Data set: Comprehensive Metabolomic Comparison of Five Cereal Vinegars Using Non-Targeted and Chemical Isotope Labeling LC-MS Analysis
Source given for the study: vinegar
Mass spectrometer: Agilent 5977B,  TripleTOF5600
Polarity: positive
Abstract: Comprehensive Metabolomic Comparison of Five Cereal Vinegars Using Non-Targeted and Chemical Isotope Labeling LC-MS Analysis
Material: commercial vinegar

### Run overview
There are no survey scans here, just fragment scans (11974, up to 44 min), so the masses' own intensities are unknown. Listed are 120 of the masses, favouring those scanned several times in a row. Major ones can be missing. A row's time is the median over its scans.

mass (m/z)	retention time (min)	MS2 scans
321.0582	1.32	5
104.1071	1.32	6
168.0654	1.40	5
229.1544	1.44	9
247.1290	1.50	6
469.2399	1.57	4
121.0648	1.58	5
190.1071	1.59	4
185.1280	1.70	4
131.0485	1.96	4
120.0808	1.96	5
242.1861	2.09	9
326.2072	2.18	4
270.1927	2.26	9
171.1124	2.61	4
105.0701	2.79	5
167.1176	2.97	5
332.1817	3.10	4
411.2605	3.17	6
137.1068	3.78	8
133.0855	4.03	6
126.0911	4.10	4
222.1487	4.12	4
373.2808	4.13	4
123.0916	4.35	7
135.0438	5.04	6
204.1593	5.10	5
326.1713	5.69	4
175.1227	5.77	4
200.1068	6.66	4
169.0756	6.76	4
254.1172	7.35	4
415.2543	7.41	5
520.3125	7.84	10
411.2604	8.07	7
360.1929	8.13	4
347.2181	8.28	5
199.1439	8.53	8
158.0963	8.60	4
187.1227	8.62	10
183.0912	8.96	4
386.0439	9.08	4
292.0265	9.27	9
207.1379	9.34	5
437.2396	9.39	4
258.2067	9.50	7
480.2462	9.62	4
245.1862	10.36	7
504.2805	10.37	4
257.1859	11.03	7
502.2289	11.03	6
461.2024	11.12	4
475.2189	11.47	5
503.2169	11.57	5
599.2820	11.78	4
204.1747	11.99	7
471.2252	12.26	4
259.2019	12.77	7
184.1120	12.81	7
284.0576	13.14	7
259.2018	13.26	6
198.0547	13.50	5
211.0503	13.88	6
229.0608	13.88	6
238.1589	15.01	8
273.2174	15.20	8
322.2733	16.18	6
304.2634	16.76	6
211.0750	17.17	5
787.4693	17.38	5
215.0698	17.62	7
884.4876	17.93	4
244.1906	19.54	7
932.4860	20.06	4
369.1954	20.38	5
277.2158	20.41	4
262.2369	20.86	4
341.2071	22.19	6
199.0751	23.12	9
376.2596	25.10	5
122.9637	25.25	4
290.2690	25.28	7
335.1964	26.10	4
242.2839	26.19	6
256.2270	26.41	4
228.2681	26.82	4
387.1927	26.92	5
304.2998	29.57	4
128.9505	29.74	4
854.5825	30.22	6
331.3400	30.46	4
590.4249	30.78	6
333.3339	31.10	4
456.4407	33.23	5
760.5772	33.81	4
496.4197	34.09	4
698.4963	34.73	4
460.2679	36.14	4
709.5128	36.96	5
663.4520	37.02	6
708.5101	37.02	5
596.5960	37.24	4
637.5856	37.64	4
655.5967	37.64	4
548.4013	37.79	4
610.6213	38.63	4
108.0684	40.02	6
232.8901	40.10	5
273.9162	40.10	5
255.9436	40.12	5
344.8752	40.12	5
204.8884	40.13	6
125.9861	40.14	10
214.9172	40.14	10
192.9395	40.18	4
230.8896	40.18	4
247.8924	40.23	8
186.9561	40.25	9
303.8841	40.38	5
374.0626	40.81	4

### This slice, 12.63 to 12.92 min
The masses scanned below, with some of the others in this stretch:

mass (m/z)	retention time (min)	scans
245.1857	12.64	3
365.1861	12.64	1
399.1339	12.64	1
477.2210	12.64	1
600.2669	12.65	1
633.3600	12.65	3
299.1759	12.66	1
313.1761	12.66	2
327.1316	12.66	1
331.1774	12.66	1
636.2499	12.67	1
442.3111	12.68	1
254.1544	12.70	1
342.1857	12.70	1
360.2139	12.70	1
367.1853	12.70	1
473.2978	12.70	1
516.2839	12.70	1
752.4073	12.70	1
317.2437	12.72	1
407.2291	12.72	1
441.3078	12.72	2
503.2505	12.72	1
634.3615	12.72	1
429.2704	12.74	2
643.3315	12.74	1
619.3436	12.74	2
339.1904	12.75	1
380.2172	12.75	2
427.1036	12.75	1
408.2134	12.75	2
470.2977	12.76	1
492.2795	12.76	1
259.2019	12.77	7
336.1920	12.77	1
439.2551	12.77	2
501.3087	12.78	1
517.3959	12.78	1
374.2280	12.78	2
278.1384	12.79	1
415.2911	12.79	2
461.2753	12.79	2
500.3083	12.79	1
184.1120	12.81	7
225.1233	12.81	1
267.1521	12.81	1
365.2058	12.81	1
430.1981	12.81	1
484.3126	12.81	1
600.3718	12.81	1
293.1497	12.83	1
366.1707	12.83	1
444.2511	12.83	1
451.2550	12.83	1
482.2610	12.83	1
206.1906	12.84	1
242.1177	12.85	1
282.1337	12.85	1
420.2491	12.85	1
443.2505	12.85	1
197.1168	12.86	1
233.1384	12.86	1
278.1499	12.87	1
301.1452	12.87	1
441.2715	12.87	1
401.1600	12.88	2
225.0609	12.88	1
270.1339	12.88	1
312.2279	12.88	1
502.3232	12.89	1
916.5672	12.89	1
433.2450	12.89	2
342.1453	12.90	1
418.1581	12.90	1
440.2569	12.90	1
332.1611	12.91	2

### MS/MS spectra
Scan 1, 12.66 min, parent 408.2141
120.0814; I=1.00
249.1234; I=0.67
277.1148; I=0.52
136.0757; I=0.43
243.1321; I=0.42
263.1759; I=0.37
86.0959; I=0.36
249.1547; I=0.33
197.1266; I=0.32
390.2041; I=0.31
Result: Tentative composition C20H30N3O6+. The call may need more than this one scan. (p = 0.58).
Ranked candidates for C20H29N3O6 [M+H]+: CC(C)CC(NC(=O)CCC(N)C(=O)O)C(=O)NC(Cc1ccccc1)C(=O)O (in silico) (0.11); CCC(C)C(NC(=O)CCC(N)C(=O)O)C(=O)NC(Cc1ccccc1)C(=O)O (0.07); none of these (0.82)
Peak formulas, by exact mass: 86.0959: C5H12N+; 120.0814: C8H10N+; 136.0757: C8H10NO+; 249.1234: C13H17N2O3+ (loss of C7H13NO3); 263.1759: C15H23N2O2+ (loss of C5H7NO4); 390.2041: C20H28N3O5+ (loss of H2O)

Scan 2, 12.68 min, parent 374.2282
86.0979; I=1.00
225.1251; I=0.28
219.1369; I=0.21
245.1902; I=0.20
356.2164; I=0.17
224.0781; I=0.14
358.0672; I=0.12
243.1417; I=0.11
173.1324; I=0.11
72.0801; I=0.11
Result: Tentative composition C17H32N3O6+. This ion alone may not settle the call.

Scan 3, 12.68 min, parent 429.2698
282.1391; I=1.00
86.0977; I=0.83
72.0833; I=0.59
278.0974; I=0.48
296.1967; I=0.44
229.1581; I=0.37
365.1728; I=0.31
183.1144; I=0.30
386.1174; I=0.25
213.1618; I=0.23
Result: Tentative composition C20H37N4O6+. A better scan would help confirm this.

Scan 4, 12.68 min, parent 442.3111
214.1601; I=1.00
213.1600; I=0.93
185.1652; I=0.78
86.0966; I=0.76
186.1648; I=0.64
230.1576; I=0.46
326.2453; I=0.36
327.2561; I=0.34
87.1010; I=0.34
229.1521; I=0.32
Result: C22H41N4O5+; most likely C22H40N4O5 as [M+H]+. No structure assigned. The selected precursor is its M+1 isotope peak. (p = 0.83)

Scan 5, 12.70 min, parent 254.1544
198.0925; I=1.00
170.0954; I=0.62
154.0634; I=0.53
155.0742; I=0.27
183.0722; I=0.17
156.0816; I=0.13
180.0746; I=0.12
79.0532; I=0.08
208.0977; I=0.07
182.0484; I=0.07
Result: Precursor loses C4H8 to 198.0925. Low-mass fragments fit 156.0816 C11H10N+.

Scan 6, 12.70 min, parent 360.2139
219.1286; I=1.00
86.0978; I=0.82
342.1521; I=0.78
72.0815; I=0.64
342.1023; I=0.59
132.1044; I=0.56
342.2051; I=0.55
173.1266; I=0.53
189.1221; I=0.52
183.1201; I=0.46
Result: Tentative composition C16H30N3O6+. The call may need more than this one scan. Some main peaks are unassigned, so the spectrum may be mixed.

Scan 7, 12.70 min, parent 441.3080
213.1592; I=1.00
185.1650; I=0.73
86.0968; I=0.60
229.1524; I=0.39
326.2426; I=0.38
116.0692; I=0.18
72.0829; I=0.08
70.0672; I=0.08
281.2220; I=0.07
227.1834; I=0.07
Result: C22H41N4O5+; most likely C22H40N4O5 as [M+H]+. No structure assigned. (p = 0.95).
Peak formulas, by exact mass: 86.0968: C5H12N+; 185.1650: C10H21N2O+; 213.1592: C11H21N2O2+; 281.2220: C16H29N2O2+ (loss of C6H12N2O3); 326.2426: C17H32N3O3+ (loss of C5H9NO2)

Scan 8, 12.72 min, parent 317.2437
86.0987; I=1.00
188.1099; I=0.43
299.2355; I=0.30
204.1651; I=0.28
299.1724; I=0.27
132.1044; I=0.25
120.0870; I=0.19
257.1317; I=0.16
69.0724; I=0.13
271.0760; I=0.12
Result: Precursor loses H2O to 299.2355.

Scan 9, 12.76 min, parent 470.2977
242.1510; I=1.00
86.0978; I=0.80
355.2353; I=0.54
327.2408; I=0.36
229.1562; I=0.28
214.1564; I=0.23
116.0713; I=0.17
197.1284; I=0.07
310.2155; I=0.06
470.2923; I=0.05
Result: C22H40N5O6+; most likely C22H39N5O6 as [M+H]+. No structure assigned. (p = 0.77).
Peak formulas, by exact mass: 116.0713: C5H10NO2+; 197.1284: C10H17N2O2+; 229.1562: C11H21N2O3+; 242.1510: C11H20N3O3+; 327.2408: C16H31N4O3+ (loss of C6H9NO3); 355.2353: C17H31N4O4+ (loss of C5H9NO2)

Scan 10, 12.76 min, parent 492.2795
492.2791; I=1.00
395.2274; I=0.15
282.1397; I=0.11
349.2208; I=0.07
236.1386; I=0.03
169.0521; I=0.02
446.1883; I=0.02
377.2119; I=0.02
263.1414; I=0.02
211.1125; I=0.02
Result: C22H39N5NaO6+; most likely C22H39N5O6 as [M+Na]+. No structure assigned. (p = 0.92).
Peak formulas, by exact mass: 211.1125: C15H15O+; 282.1397: C8H20N5O6+; 349.2208: C16H30N4NaO3+ (loss of C6H9NO3); 492.2791: C22H39N5NaO6+ (precursor)

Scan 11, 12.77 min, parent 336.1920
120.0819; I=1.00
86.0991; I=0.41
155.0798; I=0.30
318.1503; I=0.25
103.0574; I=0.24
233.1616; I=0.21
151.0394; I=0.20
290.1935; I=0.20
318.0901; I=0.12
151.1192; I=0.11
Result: C17H26N3O4+; most likely C17H25N3O4 as [M+H]+. No structure assigned.

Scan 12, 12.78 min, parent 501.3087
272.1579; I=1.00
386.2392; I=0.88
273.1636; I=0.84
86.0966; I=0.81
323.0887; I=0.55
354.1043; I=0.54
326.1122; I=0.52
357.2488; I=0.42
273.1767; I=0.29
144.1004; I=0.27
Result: Low-mass fragments fit 86.0966 C5H12N+.

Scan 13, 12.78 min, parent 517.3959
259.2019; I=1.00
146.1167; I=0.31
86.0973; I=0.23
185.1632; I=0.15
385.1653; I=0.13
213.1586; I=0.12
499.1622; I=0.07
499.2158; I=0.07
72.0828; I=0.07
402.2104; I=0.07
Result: The ion is C26H53N4O6+. (p = 0.98).
Peak formulas, by exact mass: 86.0973: C5H12N+; 213.1586: C11H21N2O2+; 259.2019: C13H27N2O3+

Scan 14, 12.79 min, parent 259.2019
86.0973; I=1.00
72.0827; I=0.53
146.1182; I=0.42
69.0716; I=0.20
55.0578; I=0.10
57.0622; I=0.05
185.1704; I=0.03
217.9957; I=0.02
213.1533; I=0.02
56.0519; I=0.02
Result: Low-mass fragments fit 146.1182 C7H16NO2+, 86.0973 C5H12N+.

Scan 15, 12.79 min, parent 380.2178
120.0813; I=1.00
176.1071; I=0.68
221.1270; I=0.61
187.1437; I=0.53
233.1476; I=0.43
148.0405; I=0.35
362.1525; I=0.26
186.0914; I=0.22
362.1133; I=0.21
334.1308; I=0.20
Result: Tentative composition C19H30N3O5+. (p = 0.78).
Peak formulas, by exact mass: 120.0813: C8H10N+; 148.0405: C8H6NO2+; 176.1071: C11H14NO+; 186.0914: C12H12NO+ (loss of C7H18N2O4); 187.1437: C9H19N2O2+ (loss of C10H11NO3)

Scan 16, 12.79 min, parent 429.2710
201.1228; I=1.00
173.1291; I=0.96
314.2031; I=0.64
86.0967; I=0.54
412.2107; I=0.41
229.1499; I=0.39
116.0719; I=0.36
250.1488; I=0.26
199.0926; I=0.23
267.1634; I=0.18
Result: Tentative composition C20H37N4O6+. (p = 0.81).
Peak formulas, by exact mass: 86.0967: C5H12N+; 116.0719: C5H10NO2+; 173.1291: C8H17N2O2+; 199.0926: C5H15N2O6+; 201.1228: C9H17N2O3+; 267.1634: C18H21NO+•

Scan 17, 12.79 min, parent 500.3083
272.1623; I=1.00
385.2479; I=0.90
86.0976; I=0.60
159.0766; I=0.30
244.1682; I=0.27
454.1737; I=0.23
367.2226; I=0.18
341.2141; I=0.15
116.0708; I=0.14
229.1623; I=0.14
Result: Low-mass fragments fit 116.0708 C5H10NO2+, 86.0976 C5H12N+.

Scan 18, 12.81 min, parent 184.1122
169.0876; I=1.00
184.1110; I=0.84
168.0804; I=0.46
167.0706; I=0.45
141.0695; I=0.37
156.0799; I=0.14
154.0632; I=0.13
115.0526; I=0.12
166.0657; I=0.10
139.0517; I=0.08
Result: Tentative composition C13H14N+. The call may need more than this one scan.

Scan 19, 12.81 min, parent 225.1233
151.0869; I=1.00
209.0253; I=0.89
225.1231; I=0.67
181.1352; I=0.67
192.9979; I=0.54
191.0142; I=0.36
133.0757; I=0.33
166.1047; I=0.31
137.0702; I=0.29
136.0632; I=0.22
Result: C11H17N2O3+; most likely C11H16N2O3 as [M+H]+. No structure assigned.

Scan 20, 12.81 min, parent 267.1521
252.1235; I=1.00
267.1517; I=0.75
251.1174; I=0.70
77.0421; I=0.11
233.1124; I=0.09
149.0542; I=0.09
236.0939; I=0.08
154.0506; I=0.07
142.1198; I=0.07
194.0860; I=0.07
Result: Unassigned.

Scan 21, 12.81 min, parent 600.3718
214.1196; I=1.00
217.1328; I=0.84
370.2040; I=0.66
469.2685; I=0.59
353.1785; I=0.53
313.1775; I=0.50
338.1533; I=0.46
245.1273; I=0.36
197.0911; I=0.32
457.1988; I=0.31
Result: No annotation.

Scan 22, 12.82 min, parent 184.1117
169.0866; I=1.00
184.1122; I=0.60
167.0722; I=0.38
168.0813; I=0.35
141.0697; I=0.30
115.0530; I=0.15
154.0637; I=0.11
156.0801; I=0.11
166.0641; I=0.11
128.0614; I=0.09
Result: Tentative composition C13H14N+. The call may need more than this one scan.

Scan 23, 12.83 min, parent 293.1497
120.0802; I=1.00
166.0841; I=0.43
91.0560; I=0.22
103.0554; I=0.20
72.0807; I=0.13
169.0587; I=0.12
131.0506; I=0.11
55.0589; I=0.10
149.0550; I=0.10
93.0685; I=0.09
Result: Low-mass fragments fit 103.0554 C8H7+, 72.0807 C4H10N+.

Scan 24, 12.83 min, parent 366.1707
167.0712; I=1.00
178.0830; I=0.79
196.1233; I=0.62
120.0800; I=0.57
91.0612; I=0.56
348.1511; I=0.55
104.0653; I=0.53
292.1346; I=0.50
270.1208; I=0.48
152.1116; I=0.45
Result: Unassigned.

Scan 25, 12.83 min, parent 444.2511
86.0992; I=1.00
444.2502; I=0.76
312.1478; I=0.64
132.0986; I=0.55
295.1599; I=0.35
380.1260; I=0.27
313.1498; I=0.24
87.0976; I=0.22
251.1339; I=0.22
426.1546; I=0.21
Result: Tentative composition C24H34N3O5+. This ion alone may not settle the call.

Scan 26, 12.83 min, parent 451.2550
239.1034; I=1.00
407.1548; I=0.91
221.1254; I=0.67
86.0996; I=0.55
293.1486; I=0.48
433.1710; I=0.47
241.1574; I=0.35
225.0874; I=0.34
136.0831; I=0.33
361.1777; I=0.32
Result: Tentative composition C20H36N4NaO6+. This ion alone may not settle the call. (p = 0.57)

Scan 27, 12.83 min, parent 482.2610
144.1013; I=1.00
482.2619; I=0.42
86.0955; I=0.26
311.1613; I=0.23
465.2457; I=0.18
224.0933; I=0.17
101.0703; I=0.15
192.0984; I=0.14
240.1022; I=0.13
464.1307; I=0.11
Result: Low-mass fragments fit 101.0703 C4H9N2O+, 86.0955 C5H12N+.

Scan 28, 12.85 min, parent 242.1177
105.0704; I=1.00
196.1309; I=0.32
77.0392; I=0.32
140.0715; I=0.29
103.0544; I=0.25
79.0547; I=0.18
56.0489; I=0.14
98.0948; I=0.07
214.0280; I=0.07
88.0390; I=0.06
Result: The ion is C15H16NO2+. (p = 1.00).
Peak formulas, by exact mass: 56.0489: C3H6N+ (loss of C12H10O2); 77.0392: C6H5+ (loss of C9H11NO2); 79.0547: C6H7+ (loss of C9H9NO2); 88.0390: C3H6NO2+ (loss of C12H10); 103.0544: C8H7+ (loss of C7H9NO2); 105.0704: C8H9+ (loss of C7H7NO2); 140.0715: C7H10NO2+ (loss of C8H6)

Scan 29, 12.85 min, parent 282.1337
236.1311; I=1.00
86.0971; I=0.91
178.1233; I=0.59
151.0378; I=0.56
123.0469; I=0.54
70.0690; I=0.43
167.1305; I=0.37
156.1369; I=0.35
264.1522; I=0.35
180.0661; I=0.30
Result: C14H20NO5+; most likely C14H19NO5 as [M+H]+. No structure assigned.

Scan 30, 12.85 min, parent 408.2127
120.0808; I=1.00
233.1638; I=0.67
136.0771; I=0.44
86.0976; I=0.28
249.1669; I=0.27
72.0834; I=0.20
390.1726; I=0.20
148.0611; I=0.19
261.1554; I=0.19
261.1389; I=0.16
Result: Low-mass fragments fit 120.0808 C8H10N+, 86.0976 C5H12N+.

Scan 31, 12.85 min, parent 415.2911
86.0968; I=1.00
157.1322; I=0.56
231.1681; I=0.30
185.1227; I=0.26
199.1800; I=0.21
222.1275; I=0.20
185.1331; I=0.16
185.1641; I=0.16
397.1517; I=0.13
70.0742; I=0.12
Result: Tentative composition C20H39N4O5+. (p = 0.54).
Peak formulas, by exact mass: 86.0968: C5H12N+; 185.1331: C14H17+; 185.1641: C10H21N2O+; 199.1800: C11H23N2O+; 222.1275: C16H16N+

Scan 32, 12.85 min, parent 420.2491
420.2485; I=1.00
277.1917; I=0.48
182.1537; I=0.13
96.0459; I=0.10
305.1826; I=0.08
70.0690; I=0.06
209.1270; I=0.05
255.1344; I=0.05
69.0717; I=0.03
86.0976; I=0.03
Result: C22H34N3O5+; most likely C22H33N3O5 as [M+H]+. No structure assigned. (p = 0.71).
Peak formulas, by exact mass: 86.0976: C5H12N+; 182.1537: C11H20NO+; 255.1344: C12H19N2O4+ (loss of C10H15NO); 277.1917: C16H25N2O2+ (loss of C6H9NO3); 420.2485: C22H34N3O5+ (precursor)

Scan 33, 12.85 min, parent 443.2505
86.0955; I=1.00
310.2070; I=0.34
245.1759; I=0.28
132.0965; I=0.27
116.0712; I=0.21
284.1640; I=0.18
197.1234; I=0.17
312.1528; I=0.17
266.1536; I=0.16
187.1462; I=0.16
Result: Low-mass fragments fit 116.0712 C5H10NO2+, 86.0955 C5H12N+.

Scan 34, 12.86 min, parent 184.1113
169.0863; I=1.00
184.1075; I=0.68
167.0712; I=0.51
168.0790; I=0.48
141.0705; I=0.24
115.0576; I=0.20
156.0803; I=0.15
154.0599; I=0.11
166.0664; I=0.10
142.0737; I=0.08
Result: Precursor loses C2H4 to 156.0803. Low-mass fragments fit 141.0705 C11H9+.

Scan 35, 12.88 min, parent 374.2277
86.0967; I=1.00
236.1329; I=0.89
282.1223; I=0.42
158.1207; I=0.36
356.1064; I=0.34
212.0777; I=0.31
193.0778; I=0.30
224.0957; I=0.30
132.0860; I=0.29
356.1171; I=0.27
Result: Low-mass fragments fit 86.0967 C5H12N+.

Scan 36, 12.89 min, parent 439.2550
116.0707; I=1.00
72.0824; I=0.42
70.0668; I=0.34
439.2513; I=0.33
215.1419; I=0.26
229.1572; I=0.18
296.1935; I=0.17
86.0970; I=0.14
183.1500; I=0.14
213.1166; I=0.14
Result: C21H35N4O6+; most likely C21H34N4O6 as [M+H]+. No structure assigned. (p = 0.83).
Peak formulas, by exact mass: 86.0970: C5H12N+; 116.0707: C5H10NO2+; 183.1500: C10H19N2O+; 213.1166: C14H15NO+•; 229.1572: C14H19N3+•; 439.2513: C21H35N4O6+ (precursor)

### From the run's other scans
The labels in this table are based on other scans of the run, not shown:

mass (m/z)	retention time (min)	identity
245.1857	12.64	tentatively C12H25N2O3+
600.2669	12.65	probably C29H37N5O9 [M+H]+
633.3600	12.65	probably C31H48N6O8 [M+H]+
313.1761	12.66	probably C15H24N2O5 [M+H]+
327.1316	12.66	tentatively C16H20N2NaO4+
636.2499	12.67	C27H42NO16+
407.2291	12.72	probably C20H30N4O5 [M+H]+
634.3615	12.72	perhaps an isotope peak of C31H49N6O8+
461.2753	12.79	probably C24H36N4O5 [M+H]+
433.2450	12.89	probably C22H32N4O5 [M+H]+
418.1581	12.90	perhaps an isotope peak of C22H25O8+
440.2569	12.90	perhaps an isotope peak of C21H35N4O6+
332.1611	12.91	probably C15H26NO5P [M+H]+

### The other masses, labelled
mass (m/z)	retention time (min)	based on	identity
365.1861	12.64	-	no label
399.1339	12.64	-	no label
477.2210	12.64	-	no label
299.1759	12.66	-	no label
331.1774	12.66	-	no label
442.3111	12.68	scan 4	perhaps an isotope peak of C22H41N4O5+
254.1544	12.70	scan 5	no label
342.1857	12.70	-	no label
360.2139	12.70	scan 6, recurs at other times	tentatively C16H30N3O6+ (the spectrum may be mixed) (perhaps background, or a peak's tail)
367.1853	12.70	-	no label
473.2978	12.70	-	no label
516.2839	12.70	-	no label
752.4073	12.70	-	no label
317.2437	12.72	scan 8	no label
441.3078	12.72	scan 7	probably C22H40N4O5 [M+H]+
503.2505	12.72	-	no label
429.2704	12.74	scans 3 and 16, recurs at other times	tentatively C20H37N4O6+ (perhaps background, or a peak's tail)
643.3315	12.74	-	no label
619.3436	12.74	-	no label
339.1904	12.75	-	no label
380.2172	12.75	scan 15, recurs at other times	tentatively C19H30N3O5+ (perhaps background, or a peak's tail)
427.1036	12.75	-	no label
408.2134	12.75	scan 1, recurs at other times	tentatively C20H30N3O6+ (perhaps background, or a peak's tail)
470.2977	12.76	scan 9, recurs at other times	probably C22H39N5O6 [M+H]+ (perhaps background, or a peak's tail)
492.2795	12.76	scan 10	probably C22H39N5O6 [M+Na]+
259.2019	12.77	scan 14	no label
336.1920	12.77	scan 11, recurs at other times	probably C17H25N3O4 [M+H]+ (perhaps background, or a peak's tail)
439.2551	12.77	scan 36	probably C21H34N4O6 [M+H]+
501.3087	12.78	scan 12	no label
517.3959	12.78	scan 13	C26H53N4O6+
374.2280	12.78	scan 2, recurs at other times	tentatively C17H32N3O6+ (perhaps background, or a peak's tail)
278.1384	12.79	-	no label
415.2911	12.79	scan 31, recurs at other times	tentatively C20H39N4O5+ (perhaps background, or a peak's tail)
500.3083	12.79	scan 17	no label
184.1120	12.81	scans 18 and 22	tentatively C13H14N+
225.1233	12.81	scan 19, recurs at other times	probably C11H16N2O3 [M+H]+ (perhaps background, or a peak's tail)
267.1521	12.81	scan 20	no label
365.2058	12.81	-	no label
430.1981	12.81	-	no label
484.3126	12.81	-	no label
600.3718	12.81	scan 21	no label
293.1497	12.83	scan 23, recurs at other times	no label (perhaps background, or a peak's tail)
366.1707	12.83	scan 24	no label
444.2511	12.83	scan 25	tentatively C24H34N3O5+
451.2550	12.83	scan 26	tentatively C20H36N4NaO6+
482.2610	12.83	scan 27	no label
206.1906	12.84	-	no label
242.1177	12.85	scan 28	C15H16NO2+
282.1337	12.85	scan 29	probably C14H19NO5 [M+H]+
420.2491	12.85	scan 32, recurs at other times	probably C22H33N3O5 [M+H]+ (perhaps background, or a peak's tail)
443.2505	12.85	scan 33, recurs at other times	no label (perhaps background, or a peak's tail)
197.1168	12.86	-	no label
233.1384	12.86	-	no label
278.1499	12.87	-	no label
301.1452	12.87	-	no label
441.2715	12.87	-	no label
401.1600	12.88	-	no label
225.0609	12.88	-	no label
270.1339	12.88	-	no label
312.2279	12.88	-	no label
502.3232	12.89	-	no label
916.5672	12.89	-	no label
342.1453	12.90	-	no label